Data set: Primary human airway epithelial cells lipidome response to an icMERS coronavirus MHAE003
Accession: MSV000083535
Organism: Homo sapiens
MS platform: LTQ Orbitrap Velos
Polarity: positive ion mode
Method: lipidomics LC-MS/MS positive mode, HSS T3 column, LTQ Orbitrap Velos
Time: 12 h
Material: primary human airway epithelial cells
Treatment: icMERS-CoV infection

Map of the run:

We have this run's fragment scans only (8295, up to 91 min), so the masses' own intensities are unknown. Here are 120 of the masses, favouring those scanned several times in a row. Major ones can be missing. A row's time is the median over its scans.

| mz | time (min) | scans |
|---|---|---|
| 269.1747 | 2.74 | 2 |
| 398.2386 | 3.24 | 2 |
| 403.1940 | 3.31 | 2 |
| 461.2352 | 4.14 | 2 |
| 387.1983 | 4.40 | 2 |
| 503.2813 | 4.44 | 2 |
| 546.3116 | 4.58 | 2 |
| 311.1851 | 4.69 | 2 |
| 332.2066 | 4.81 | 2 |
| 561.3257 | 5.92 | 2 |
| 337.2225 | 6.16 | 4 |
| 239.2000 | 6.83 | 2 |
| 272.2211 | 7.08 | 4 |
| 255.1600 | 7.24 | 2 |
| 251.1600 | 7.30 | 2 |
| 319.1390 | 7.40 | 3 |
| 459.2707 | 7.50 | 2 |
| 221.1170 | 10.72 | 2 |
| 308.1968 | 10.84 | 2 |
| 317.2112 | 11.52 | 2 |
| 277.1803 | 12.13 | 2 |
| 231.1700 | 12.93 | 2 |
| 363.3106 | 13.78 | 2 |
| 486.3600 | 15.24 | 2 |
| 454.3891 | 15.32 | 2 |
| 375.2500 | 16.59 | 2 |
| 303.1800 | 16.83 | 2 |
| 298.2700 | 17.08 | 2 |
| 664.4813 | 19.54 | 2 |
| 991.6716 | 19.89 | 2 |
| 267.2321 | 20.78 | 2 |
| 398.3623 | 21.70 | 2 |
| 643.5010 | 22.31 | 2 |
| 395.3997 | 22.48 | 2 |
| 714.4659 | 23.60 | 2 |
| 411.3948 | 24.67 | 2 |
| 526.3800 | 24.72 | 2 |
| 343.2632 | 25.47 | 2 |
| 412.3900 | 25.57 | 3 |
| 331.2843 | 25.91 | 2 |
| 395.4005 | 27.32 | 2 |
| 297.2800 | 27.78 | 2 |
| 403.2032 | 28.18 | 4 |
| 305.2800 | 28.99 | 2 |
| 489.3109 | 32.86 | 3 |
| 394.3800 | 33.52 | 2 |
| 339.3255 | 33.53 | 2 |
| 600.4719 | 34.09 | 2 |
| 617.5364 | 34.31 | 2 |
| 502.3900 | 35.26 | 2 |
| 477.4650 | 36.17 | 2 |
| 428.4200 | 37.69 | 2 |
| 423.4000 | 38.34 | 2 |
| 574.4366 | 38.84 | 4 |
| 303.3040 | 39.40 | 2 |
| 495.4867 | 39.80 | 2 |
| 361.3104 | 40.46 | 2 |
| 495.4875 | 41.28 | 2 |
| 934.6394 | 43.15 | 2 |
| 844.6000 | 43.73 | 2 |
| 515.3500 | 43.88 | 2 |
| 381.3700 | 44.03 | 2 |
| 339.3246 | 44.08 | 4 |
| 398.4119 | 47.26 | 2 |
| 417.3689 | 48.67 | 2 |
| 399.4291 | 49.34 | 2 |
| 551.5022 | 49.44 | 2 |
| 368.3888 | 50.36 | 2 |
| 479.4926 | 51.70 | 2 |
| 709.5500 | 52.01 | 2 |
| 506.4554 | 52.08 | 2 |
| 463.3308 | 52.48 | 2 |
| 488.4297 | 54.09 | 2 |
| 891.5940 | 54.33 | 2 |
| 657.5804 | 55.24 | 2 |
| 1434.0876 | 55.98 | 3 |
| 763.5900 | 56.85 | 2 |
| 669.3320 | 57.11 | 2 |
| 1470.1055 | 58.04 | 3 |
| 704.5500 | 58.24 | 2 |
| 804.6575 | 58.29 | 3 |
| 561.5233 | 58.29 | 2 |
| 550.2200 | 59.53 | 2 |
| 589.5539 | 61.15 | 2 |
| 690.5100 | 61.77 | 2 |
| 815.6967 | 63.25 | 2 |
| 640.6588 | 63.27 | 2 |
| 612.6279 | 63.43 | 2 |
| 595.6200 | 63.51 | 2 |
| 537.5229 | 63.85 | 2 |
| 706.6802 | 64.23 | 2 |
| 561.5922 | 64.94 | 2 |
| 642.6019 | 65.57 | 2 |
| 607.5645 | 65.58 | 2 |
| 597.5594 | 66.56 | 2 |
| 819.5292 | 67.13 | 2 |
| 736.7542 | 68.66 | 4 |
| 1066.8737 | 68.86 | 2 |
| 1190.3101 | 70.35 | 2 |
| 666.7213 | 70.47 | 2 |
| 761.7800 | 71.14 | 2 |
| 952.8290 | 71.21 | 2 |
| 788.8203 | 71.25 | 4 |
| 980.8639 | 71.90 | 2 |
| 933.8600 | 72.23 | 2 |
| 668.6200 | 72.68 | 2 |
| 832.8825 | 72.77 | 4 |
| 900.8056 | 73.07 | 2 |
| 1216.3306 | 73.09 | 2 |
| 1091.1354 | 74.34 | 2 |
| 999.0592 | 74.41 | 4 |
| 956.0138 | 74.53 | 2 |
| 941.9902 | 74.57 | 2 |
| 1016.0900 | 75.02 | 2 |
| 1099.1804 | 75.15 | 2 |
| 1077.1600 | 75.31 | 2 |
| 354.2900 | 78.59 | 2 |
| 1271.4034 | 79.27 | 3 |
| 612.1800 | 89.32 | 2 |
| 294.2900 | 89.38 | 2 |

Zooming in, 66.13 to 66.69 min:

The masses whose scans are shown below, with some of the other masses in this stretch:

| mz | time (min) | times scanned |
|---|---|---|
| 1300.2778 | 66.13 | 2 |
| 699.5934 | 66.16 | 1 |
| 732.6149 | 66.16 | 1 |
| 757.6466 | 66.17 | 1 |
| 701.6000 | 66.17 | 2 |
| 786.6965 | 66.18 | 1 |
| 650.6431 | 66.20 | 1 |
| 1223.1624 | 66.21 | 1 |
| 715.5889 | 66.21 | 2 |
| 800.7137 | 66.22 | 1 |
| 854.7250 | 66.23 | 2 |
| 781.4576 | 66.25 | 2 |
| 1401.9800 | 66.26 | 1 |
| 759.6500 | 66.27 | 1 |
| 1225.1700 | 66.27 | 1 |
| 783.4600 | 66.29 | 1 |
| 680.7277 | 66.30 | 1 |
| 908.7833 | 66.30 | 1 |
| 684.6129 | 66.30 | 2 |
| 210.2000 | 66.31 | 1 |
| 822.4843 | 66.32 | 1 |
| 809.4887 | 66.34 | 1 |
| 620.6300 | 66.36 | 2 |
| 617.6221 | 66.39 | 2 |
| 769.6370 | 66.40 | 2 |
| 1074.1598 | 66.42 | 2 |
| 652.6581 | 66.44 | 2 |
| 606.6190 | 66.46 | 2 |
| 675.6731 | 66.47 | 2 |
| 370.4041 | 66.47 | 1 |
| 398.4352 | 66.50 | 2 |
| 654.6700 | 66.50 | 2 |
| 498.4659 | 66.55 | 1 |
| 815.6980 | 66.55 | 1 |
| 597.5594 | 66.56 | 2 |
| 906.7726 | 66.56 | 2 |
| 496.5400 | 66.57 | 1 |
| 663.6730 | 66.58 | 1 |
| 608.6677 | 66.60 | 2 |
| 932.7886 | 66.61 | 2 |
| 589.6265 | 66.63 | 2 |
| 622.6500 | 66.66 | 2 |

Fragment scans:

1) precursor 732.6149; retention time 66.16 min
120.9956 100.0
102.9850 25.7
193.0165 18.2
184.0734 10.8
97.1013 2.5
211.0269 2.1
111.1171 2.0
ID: Best ion formula, uncertain: C42H86NO6S+.
Peaks: 193.0165 C6H9O5S+ | 120.9956 C3H5O3S+ | 102.9850 C3H3O2S+
Candidates for C42H82O6S [M+NH4]+, with the chance of each: octadecyl 3-(3-octadecoxy-3-oxopropyl)sulfonylpropanoate, CCCCCCCCCCCCCCCCCCOC(=O)CCS(=O)(=O)CCC(=O)OCCCCCCCCCCCCCCCCCC (0.24) | other (0.76)

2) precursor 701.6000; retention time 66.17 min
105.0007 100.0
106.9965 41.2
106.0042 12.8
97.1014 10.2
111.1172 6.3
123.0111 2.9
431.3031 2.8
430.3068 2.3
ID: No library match. Formula: undetermined. Fragments with one fitting formula: 111.1172 C8H15+, 97.1014 C7H13+.

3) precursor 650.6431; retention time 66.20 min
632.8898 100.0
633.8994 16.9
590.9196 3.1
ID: Best ion formula, uncertain: C42H84NO3+.

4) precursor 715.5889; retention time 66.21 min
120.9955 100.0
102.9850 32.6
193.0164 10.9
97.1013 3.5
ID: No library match. Ranked ion formulas (unconfirmed): C42H83O6S+ 0.10.

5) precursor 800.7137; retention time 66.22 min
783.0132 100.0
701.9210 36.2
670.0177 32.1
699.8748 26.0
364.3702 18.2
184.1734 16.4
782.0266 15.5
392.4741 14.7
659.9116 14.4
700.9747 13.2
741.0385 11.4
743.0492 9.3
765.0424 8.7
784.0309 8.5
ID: Best ion formula, uncertain: C51H94NO5+. This scan alone may not settle the call. Much of the strong signal is not assigned to this ion.

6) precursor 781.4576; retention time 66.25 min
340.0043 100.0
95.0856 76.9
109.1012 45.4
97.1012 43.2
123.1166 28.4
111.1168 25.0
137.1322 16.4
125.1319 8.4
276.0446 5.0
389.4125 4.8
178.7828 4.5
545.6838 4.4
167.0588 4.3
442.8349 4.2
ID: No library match. Formula: undetermined. Fragments with one fitting formula: 137.1322 C10H17+, 125.1319 C9H17+, 123.1166 C9H15+, 111.1168 C8H15+, 109.1012 C8H13+, 97.1012 C7H13+, 95.0856 C7H11+.

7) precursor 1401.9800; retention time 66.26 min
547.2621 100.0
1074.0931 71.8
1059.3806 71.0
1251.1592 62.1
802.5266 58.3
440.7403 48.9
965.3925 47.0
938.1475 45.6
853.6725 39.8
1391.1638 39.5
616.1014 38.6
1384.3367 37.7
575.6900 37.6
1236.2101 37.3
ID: Best ion formula, uncertain: C77H143O17P2+. Another ion of the same compound would help confirm this. Much of the strong signal is not assigned to this ion.

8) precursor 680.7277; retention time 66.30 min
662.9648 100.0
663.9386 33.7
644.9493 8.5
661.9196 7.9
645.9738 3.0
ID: Reads as inorganic or metal-containing ion. This scan alone may not settle the call.

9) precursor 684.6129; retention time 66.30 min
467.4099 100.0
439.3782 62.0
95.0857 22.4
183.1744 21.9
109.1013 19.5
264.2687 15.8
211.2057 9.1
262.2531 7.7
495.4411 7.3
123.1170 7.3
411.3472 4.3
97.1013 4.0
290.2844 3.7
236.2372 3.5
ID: Level 3: TG 38:0 | C41H78O6 | [M+NH4]+. Only the total of carbons and double bonds is known.
Peaks: 495.4411 C31H59O4+ | 467.4099 C29H55O4+ | 439.3782 C27H51O4+ | 411.3472 C25H47O4+ | 264.2687 C18H34N+ | 262.2531 C18H32N+ | 211.2057 C14H27O+ | 183.1744 C12H23O+ | 123.1170 C9H15+ | 109.1013 C8H13+ | 97.1013 C7H13+ | 95.0857 C7H11+

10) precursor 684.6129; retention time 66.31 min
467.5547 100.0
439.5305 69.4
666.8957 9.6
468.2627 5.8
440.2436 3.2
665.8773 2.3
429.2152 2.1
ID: Composition C41H82NO6+; not identified further. This scan alone may not settle the call.

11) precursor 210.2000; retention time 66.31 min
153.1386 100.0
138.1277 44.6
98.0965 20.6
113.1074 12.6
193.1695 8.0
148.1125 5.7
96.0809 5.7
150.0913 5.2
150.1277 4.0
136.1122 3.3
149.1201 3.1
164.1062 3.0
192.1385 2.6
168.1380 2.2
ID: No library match. Formula: undetermined.

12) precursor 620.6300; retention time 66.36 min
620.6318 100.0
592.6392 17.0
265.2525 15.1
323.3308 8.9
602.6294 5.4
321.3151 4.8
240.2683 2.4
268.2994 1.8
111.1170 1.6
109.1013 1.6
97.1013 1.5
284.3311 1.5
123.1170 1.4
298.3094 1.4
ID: Reads as inorganic or metal-containing ion. This scan alone may not settle the call.

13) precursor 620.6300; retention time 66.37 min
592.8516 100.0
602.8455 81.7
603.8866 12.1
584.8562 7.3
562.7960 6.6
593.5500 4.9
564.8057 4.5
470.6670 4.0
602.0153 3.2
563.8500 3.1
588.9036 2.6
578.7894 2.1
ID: Reads as inorganic or metal-containing ion.

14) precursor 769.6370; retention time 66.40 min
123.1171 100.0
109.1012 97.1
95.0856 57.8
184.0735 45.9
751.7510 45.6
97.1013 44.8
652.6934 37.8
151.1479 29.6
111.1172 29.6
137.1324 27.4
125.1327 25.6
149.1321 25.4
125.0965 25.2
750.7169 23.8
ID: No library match. Formula: undetermined. Fragments with one fitting formula: 151.1479 C11H19+, 149.1321 C11H17+, 137.1324 C10H17+, 125.1327 C9H17+, 125.0965 C8H13O+, 123.1171 C9H15+, 111.1172 C8H15+, 109.1012 C8H13+, 97.1013 C7H13+, 95.0856 C7H11+.

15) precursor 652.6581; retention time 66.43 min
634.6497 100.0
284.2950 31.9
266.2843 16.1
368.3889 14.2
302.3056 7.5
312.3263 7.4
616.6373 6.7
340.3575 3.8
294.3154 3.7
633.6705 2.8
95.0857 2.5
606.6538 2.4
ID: C42H86NO3+; most likely C42H85NO3 as [M+H]+. No structure assigned. Likely class: Sphingolipids.
Peaks: 634.6497 C42H84NO2+ | 616.6373 C42H82NO+ | 368.3889 C24H50NO+ | 312.3263 C20H42NO+ | 302.3056 C18H40NO2+ | 284.2950 C18H38NO+ | 266.2843 C18H36N+

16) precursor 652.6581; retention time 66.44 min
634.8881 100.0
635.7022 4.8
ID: Composition C42H86NO3+; not identified further. This scan alone may not settle the call. Much of the strong signal is not assigned to this ion.

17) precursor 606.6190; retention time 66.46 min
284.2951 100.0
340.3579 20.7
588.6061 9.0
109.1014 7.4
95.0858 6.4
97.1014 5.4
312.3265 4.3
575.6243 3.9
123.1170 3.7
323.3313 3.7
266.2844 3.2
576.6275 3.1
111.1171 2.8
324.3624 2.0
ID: C40H80NO2+; most likely C40H79NO2 as [M+H]+. No structure assigned.
Peaks: 588.6061 C40H78NO+ | 340.3579 C22H46NO+ | 312.3265 C20H42NO+ | 284.2951 C18H38NO+ | 109.1014 C8H13+ | 97.1014 C7H13+ | 95.0858 C7H11+
Candidates for C40H79NO2 [M+H]+, with the chance of each: N-octadecanoyldocosanamide, CCCCCCCCCCCCCCCCCCCCCC(=O)NC(=O)CCCCCCCCCCCCCCCCC (0.14) | N-[(E,2S,3R)-3-hydroxyoctadec-4-en-2-yl]docosanamide, CCCCCCCCCCCCCC=CC(O)C(C)NC(=O)CCCCCCCCCCCCCCCCCCCCC (0.06) | CCCCCCCCCCCCCC=CCC(CO)NC(=O)CCCCCCCCCCCCCCCCCCCCC (in silico) (0.03) | other (0.77)

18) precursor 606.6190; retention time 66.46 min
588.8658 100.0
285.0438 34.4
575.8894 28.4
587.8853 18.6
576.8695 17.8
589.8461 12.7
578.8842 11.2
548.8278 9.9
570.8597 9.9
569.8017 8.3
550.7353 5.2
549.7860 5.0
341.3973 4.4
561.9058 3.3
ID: Reads as inorganic or metal-containing ion.

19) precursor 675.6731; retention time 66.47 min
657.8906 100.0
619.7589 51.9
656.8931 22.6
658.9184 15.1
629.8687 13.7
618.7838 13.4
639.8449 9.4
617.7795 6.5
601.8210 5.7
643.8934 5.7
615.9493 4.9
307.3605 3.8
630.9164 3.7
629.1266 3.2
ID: Reads as inorganic or metal-containing ion.

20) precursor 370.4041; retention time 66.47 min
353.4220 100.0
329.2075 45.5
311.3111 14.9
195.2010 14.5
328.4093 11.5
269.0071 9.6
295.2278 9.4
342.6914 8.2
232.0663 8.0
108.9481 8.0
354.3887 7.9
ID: Composition C24H52NO+; not identified further. This scan alone may not settle the call. Much of the strong signal is not assigned to this ion.

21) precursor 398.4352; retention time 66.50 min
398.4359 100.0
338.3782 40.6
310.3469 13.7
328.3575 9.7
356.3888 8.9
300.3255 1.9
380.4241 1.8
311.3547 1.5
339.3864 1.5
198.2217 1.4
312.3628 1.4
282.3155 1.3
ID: C26H56NO+; most likely C26H55NO as [M+H]+. No structure assigned.
Peaks: 398.4359 C26H56NO+ (precursor) | 380.4241 C26H54N+ | 356.3888 C23H50NO+ | 338.3782 C23H48N+ | 328.3575 C21H46NO+ | 310.3469 C21H44N+ | 300.3255 C19H42NO+
Candidates for C26H55NO [M+H]+, with the chance of each: N,N-dibutyloctadecan-1-amine oxide, CCCCCCCCCCCCCCCCCC[N+]([O-])(CCCC)CCCC (0.07) | N,N-di(propan-2-yl)icosan-1-amine oxide, CCCCCCCCCCCCCCCCCCCC[N+]([O-])(C(C)C)C(C)C (0.04) | other (0.89)

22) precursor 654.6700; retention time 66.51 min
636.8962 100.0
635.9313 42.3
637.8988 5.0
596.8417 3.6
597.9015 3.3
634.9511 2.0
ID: Reads as inorganic or metal-containing ion.

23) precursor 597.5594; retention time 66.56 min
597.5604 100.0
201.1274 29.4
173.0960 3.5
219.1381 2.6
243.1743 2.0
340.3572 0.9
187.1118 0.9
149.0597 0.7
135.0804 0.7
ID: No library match. Ranked ion formulas (unconfirmed): C41H73O2+ 0.87. The first would be C41H72O2 as [M+H]+. Assuming C41H73O2+: assigned ions: 243.1743 C17H23O+, 219.1381 C14H19O2+, 201.1274 C14H17O+, 173.0960 C12H13O+.

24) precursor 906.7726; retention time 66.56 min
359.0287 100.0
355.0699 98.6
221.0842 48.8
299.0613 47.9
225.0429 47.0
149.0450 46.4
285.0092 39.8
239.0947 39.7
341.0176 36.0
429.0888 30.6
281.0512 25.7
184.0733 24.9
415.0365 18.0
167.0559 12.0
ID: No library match. Formula: undetermined.

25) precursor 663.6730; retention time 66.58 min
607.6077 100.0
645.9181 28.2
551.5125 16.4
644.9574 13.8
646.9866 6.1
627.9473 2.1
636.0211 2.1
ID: Reads as inorganic or metal-containing ion.

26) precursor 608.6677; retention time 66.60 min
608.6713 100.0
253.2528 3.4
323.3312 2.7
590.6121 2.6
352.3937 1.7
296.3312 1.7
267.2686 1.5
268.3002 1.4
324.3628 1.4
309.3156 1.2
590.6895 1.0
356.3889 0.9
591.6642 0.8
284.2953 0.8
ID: Best ion formula, uncertain: C41H86NO+.
Peaks: 608.6713 C41H86NO+ (precursor) | 356.3889 C23H50NO+ | 352.3937 C24H50N+ | 324.3628 C22H46N+ | 323.3312 C22H43O+ | 309.3156 C21H41O+ | 296.3312 C20H42N+ | 284.2953 C18H38NO+ | 268.3002 C18H38N+ | 267.2686 C18H35O+ | 253.2528 C17H33O+

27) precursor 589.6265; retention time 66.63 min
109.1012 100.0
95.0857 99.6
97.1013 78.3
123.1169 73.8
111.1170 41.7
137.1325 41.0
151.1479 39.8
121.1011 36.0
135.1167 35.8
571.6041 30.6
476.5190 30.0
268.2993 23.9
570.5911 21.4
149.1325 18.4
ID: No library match. Ranked ion formulas (unconfirmed): C41H81O+ 0.53. The first would be C41H80O as [M+H]+. Assuming C41H81O+: peaks explained: 151.1479 C11H19+, 149.1325 C11H17+, 137.1325 C10H17+, 135.1167 C10H15+, 123.1169 C9H15+, 121.1011 C9H13+, 111.1170 C8H15+, 109.1012 C8H13+, 97.1013 C7H13+, 95.0857 C7H11+.

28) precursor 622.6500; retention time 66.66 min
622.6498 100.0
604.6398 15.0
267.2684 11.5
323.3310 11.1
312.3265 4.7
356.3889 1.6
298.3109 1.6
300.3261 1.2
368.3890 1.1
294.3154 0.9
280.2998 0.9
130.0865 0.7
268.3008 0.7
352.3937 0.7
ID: C41H84NO2+; most likely C41H83NO2 as [M+H]+. No structure assigned.
Peaks: 622.6498 C41H84NO2+ (precursor) | 604.6398 C41H82NO+ | 368.3890 C24H50NO+ | 356.3889 C23H50NO+ | 352.3937 C24H50N+ | 323.3310 C22H43O+ | 312.3265 C20H42NO+ | 300.3261 C19H42NO+ | 298.3109 C19H40NO+ | 294.3154 C20H40N+ | 280.2998 C19H38N+ | 268.3008 C18H38N+ | 267.2684 C18H35O+ | 130.0865 C6H12NO2+

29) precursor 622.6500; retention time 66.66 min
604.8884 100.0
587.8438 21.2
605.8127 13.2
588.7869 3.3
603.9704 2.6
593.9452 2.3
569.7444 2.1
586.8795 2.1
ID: Reads as inorganic or metal-containing ion.

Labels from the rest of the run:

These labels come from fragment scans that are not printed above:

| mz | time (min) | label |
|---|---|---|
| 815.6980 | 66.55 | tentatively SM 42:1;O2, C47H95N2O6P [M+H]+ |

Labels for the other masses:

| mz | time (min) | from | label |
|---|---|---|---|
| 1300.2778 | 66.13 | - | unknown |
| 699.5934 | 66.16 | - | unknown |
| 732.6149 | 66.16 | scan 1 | tentatively C42H86NO6S+ |
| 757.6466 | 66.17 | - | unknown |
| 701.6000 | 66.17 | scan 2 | unknown |
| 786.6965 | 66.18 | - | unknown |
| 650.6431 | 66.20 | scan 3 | tentatively C42H84NO3+ |
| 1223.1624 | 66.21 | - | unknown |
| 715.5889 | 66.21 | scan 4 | unknown |
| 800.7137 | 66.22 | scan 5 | tentatively C51H94NO5+ (the spectrum may be mixed) |
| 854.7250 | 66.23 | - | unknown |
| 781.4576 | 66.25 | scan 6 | unknown |
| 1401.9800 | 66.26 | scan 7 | tentatively C77H143O17P2+ (the spectrum may be mixed) |
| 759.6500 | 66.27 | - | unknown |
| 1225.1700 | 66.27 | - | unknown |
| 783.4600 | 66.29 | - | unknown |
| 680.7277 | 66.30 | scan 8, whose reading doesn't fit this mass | unknown |
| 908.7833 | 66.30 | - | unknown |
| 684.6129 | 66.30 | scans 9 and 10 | TG 38:0, C41H78O6 [M+NH4]+ |
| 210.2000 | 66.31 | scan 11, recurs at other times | unknown (perhaps background, or a peak's tail) |
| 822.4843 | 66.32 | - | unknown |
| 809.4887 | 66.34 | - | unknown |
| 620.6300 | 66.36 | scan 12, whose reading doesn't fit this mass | unknown |
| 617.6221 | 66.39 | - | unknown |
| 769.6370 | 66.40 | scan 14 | unknown |
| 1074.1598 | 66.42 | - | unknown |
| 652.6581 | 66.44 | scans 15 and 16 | probably C42H85NO3 [M+H]+ |
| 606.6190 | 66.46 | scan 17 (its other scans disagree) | probably C40H79NO2 [M+H]+ |
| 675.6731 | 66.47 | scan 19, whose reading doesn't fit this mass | unknown |
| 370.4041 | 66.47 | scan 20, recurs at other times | probably C24H52NO+ (the spectrum may be mixed) (perhaps background, or a peak's tail) |
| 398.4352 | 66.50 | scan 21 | probably C26H55NO [M+H]+ |
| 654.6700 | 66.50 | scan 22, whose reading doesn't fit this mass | unknown |
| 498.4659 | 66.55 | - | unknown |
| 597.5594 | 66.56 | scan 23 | unknown |
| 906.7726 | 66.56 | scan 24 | unknown |
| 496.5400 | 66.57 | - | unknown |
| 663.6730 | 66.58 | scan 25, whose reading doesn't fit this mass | unknown |
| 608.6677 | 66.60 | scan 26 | tentatively C41H86NO+ |
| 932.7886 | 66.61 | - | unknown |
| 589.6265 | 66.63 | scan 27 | unknown |
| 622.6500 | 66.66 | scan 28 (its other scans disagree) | probably C41H83NO2 [M+H]+ |